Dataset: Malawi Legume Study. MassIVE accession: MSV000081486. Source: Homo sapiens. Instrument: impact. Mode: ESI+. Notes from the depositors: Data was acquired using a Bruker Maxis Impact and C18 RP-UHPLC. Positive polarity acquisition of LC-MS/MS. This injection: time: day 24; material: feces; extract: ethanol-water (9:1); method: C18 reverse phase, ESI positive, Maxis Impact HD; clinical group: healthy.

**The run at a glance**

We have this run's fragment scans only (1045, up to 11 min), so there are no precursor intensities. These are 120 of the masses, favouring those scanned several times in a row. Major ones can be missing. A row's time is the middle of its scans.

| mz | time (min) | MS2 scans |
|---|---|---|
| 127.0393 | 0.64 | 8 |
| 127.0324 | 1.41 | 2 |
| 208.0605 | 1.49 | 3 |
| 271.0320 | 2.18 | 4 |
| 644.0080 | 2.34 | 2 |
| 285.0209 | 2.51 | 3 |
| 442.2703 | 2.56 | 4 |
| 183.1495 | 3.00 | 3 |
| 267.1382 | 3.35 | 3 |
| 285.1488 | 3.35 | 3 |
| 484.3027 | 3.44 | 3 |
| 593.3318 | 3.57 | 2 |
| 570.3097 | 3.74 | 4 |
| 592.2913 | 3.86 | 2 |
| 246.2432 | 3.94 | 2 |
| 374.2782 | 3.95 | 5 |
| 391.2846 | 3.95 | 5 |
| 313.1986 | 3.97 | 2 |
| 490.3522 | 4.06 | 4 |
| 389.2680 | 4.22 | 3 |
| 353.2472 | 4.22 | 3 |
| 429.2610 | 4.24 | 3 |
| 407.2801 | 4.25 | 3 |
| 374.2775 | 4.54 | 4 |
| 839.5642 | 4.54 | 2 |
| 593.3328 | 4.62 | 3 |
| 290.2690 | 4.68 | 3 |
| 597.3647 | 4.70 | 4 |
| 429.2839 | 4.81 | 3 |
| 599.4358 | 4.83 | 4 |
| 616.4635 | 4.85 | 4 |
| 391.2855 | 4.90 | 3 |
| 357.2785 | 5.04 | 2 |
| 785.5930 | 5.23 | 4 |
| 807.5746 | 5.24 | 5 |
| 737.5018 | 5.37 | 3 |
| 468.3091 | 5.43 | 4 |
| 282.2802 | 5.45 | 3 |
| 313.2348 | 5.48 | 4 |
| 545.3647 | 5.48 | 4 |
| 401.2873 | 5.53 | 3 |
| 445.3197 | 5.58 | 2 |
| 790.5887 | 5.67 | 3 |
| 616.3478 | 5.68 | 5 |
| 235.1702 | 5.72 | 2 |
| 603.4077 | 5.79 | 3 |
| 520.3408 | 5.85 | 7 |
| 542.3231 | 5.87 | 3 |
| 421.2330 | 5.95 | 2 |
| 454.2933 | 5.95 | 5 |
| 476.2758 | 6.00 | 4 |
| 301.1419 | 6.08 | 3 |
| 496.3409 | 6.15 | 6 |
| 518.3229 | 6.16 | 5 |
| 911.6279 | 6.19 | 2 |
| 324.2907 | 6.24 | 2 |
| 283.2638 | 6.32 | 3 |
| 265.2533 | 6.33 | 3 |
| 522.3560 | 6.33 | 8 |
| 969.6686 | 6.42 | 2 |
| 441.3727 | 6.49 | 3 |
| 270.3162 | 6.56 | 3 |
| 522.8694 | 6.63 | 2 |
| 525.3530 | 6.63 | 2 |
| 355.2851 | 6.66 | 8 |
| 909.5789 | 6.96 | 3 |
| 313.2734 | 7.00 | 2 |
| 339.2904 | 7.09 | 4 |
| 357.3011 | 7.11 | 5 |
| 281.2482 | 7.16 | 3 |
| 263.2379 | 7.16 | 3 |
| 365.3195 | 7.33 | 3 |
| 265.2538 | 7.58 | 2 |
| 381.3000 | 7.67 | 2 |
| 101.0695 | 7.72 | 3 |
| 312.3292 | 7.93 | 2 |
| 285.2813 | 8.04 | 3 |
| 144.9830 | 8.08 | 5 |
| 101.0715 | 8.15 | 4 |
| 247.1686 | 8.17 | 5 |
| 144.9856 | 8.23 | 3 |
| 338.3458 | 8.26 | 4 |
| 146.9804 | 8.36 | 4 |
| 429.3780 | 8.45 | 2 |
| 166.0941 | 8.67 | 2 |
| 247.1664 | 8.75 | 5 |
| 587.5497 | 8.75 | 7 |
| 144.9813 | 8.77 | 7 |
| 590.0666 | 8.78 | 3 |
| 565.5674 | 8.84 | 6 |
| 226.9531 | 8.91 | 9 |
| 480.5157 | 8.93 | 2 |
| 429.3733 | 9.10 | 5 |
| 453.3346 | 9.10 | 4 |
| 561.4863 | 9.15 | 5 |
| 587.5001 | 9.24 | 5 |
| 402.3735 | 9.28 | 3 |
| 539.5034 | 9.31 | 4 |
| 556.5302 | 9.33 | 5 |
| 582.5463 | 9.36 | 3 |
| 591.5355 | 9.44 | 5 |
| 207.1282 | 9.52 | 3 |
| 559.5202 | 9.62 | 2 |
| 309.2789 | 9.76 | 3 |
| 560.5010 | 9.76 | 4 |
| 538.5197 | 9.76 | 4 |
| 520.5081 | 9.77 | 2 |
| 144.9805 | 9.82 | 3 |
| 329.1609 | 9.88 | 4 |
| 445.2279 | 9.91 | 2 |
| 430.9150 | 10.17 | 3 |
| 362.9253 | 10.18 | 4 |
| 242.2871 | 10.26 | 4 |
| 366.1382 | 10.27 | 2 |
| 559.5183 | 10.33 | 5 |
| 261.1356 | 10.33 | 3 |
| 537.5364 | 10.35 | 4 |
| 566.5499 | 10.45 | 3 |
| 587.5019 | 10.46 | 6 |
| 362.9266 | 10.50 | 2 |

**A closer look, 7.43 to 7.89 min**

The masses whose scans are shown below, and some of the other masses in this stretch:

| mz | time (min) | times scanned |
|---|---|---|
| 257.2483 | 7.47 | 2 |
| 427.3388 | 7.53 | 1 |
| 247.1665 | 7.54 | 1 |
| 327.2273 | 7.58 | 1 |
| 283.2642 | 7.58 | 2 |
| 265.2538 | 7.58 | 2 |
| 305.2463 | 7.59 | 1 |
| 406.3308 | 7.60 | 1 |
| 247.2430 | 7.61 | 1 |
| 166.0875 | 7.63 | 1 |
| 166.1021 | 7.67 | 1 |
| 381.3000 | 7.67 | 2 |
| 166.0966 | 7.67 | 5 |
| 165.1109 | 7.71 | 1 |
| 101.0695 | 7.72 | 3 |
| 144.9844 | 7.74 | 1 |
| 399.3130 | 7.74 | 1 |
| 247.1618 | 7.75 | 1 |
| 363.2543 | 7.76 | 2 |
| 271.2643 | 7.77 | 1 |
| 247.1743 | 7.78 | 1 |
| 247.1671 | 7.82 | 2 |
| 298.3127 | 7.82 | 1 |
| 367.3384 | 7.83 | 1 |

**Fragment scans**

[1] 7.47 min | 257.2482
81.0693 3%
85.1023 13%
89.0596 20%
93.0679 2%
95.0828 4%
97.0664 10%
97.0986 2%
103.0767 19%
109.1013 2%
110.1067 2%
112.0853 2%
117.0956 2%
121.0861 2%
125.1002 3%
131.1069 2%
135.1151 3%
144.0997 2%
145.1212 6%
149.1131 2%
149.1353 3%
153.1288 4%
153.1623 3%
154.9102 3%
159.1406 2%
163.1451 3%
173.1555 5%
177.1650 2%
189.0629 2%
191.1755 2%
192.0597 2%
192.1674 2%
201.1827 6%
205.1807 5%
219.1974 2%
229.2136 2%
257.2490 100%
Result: Fragments: 177.1650 C13H21+, 103.0767 C5H11O2+, 85.1023 C6H13+, 81.0693 C6H9+. Composition C16H33O2+; not identified further.

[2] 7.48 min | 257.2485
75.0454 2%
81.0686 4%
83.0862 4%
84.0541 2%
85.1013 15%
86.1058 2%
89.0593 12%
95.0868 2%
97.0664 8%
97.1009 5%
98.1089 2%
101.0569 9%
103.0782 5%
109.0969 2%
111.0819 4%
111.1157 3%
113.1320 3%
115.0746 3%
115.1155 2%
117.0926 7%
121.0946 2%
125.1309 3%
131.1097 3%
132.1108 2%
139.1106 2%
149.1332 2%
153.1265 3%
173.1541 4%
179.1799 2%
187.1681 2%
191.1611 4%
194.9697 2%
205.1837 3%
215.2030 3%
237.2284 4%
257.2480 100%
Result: Losses from the precursor: C3H6 to 215.2030. Composition C16H33O2+; not identified further. This scan alone may not settle the call.

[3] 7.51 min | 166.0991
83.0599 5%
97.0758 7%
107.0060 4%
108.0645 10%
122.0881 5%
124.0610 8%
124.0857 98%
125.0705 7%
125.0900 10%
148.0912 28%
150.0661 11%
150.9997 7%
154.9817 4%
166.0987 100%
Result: Small ions: 97.0758 C5H9N2+.

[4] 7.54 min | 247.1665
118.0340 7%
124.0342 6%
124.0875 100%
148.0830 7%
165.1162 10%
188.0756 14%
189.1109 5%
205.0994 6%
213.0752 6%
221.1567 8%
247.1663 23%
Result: Ion formula probably C12H19N6+. This scan alone may not settle the call.

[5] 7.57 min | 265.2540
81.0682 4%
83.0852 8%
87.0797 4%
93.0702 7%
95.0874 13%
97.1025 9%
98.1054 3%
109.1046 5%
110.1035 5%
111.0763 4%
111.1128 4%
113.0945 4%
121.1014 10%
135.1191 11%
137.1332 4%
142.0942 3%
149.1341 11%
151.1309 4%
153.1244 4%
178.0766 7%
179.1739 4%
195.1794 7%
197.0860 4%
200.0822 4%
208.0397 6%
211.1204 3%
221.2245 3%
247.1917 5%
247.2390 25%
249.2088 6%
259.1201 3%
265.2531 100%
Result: Fragments: 121.1014 C9H13+, 97.1025 C7H13+, 83.0852 C6H11+. Composition C18H33O+; not identified further.

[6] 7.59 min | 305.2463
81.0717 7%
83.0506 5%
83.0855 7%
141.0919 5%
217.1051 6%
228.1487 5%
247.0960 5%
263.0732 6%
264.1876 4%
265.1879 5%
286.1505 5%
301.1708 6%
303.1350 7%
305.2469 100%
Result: Ion formula probably C20H33O2+. This scan alone may not settle the call.

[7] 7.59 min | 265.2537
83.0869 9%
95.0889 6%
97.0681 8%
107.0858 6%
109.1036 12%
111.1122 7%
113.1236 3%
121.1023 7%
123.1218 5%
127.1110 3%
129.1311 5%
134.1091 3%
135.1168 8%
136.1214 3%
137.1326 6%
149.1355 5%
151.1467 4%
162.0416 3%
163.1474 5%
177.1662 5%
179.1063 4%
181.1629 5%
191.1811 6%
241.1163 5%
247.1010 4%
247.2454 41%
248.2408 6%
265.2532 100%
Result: Peaks explained: 191.1811 C14H23+, 135.1168 C10H15+, 121.1023 C9H13+. Composition C18H33O+; not identified further.

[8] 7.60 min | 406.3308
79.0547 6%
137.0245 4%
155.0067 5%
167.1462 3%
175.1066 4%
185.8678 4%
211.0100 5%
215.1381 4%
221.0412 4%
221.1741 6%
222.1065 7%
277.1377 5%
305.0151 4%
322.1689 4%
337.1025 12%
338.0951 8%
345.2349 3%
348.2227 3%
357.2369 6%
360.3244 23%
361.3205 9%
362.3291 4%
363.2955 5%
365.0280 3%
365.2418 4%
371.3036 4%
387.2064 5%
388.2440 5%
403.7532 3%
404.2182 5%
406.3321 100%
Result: Losses from the precursor: CH2O2 to 360.3244. Fragments: 360.3244 C24H42NO+, 137.0245 C7H5O3+, 79.0547 C6H7+. Ion formula probably C25H44NO3+.

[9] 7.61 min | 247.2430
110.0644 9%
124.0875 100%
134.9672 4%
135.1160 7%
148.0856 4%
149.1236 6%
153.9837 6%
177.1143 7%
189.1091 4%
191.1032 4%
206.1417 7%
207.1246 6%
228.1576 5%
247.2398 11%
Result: Ion formula probably C18H31+. This scan alone may not settle the call. Much of the strong signal is not assigned to this ion.

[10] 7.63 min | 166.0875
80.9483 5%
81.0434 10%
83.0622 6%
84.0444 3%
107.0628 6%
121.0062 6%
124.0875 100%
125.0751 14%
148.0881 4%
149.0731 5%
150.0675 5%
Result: Formula candidates: C9H12NO2+, score 0.35.

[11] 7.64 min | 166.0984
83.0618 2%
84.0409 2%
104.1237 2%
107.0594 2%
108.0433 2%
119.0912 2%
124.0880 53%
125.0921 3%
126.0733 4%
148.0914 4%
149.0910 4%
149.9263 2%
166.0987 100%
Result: Losses from the precursor: C2H2O to 124.0880. C8H12N3O+; most likely C8H11N3O as [M+H]+. No structure assigned. This scan alone may not settle the call.
Structure candidates for C8H11N3O [M+H]+, most likely first:
- 0.07 N-(2,5-dimethylpyrimidin-4-yl)acetamide, CC(=O)Nc1nc(C)ncc1C (in silico)
- 0.03 CC(=O)Nc1cnc(C)nc1C (in silico)
- 0.03 CC(=O)Nc1nc(C)cnc1C (in silico)
- 0.87 not listed

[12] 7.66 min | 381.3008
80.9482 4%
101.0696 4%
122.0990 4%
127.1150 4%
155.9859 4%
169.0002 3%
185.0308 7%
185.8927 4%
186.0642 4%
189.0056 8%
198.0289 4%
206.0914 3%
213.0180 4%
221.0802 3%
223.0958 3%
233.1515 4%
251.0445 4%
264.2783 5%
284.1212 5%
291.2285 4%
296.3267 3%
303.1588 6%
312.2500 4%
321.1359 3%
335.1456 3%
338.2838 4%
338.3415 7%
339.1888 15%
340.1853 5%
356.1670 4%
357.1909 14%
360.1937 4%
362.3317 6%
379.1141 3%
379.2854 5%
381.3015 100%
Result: Ion formula probably C23H41O4+. This scan alone may not settle the call.

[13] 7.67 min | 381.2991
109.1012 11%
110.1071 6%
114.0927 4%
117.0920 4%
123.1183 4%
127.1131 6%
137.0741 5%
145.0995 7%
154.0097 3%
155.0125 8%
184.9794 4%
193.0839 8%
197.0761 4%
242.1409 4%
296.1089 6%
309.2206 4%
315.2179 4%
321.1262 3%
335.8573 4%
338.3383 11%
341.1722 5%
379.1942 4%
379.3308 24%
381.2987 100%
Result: Ion formula probably C23H41O4+. This scan alone may not settle the call.

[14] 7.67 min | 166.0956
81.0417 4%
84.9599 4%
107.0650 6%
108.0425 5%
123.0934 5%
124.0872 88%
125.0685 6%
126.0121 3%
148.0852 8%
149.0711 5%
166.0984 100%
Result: Formula candidates: C6H13N3NaO+, score 0.44.

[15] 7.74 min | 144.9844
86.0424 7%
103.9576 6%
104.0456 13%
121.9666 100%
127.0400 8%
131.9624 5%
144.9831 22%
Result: Ion formula probably C5H2N2NaS+. Much of the strong signal is not assigned to this ion.

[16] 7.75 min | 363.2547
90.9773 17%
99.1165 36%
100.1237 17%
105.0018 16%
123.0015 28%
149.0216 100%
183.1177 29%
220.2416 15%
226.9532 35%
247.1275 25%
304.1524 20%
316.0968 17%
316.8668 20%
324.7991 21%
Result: Ion formula probably C22H35O4+. This scan alone may not settle the call. Much of the strong signal is not assigned to this ion.

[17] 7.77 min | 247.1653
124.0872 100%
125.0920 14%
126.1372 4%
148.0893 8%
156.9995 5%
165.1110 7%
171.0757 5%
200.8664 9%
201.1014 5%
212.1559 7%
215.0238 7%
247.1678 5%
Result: Composition C12H19N6+; not identified further. This scan alone may not settle the call.

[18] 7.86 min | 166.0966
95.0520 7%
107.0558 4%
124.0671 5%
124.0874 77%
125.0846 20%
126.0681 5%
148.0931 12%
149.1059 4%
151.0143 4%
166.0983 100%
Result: Losses from the precursor: C2H2O to 124.0874. C8H12N3O+; most likely C8H11N3O as [M+H]+. No structure assigned. This scan alone may not settle the call.
Structure candidates for C8H11N3O [M+H]+, most likely first:
- 0.15 N-(4,6-dimethylpyrimidin-2-yl)acetamide, CC(=O)Nc1nc(C)cc(C)n1
- 0.85 not listed

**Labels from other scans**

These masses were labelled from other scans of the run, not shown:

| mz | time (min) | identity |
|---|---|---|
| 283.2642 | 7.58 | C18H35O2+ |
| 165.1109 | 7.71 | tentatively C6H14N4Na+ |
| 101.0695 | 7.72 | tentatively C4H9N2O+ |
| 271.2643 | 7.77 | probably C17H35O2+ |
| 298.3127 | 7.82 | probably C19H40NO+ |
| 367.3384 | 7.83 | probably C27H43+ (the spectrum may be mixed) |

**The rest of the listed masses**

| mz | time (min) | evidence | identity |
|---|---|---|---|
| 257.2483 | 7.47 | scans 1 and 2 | probably C16H33O2+ |
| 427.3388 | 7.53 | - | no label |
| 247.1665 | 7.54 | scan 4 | tentatively C12H19N6+ |
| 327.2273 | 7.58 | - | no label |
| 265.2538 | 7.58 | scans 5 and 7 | probably C18H33O+ |
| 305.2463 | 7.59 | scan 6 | tentatively C20H33O2+ |
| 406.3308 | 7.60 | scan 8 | tentatively C25H44NO3+ |
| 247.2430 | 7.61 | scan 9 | tentatively C18H31+ (the spectrum may be mixed) |
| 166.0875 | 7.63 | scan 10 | no label |
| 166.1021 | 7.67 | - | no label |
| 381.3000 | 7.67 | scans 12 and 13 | tentatively C23H41O4+ |
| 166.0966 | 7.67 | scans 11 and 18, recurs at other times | probably C8H11N3O [M+H]+ (perhaps background, or a peak's tail) |
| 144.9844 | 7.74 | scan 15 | tentatively C5H2N2NaS+ (the spectrum may be mixed) |
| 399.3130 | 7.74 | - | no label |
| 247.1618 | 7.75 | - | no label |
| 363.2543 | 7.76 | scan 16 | tentatively C22H35O4+ (the spectrum may be mixed) |
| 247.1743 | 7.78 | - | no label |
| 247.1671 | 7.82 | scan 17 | probably C12H19N6+ |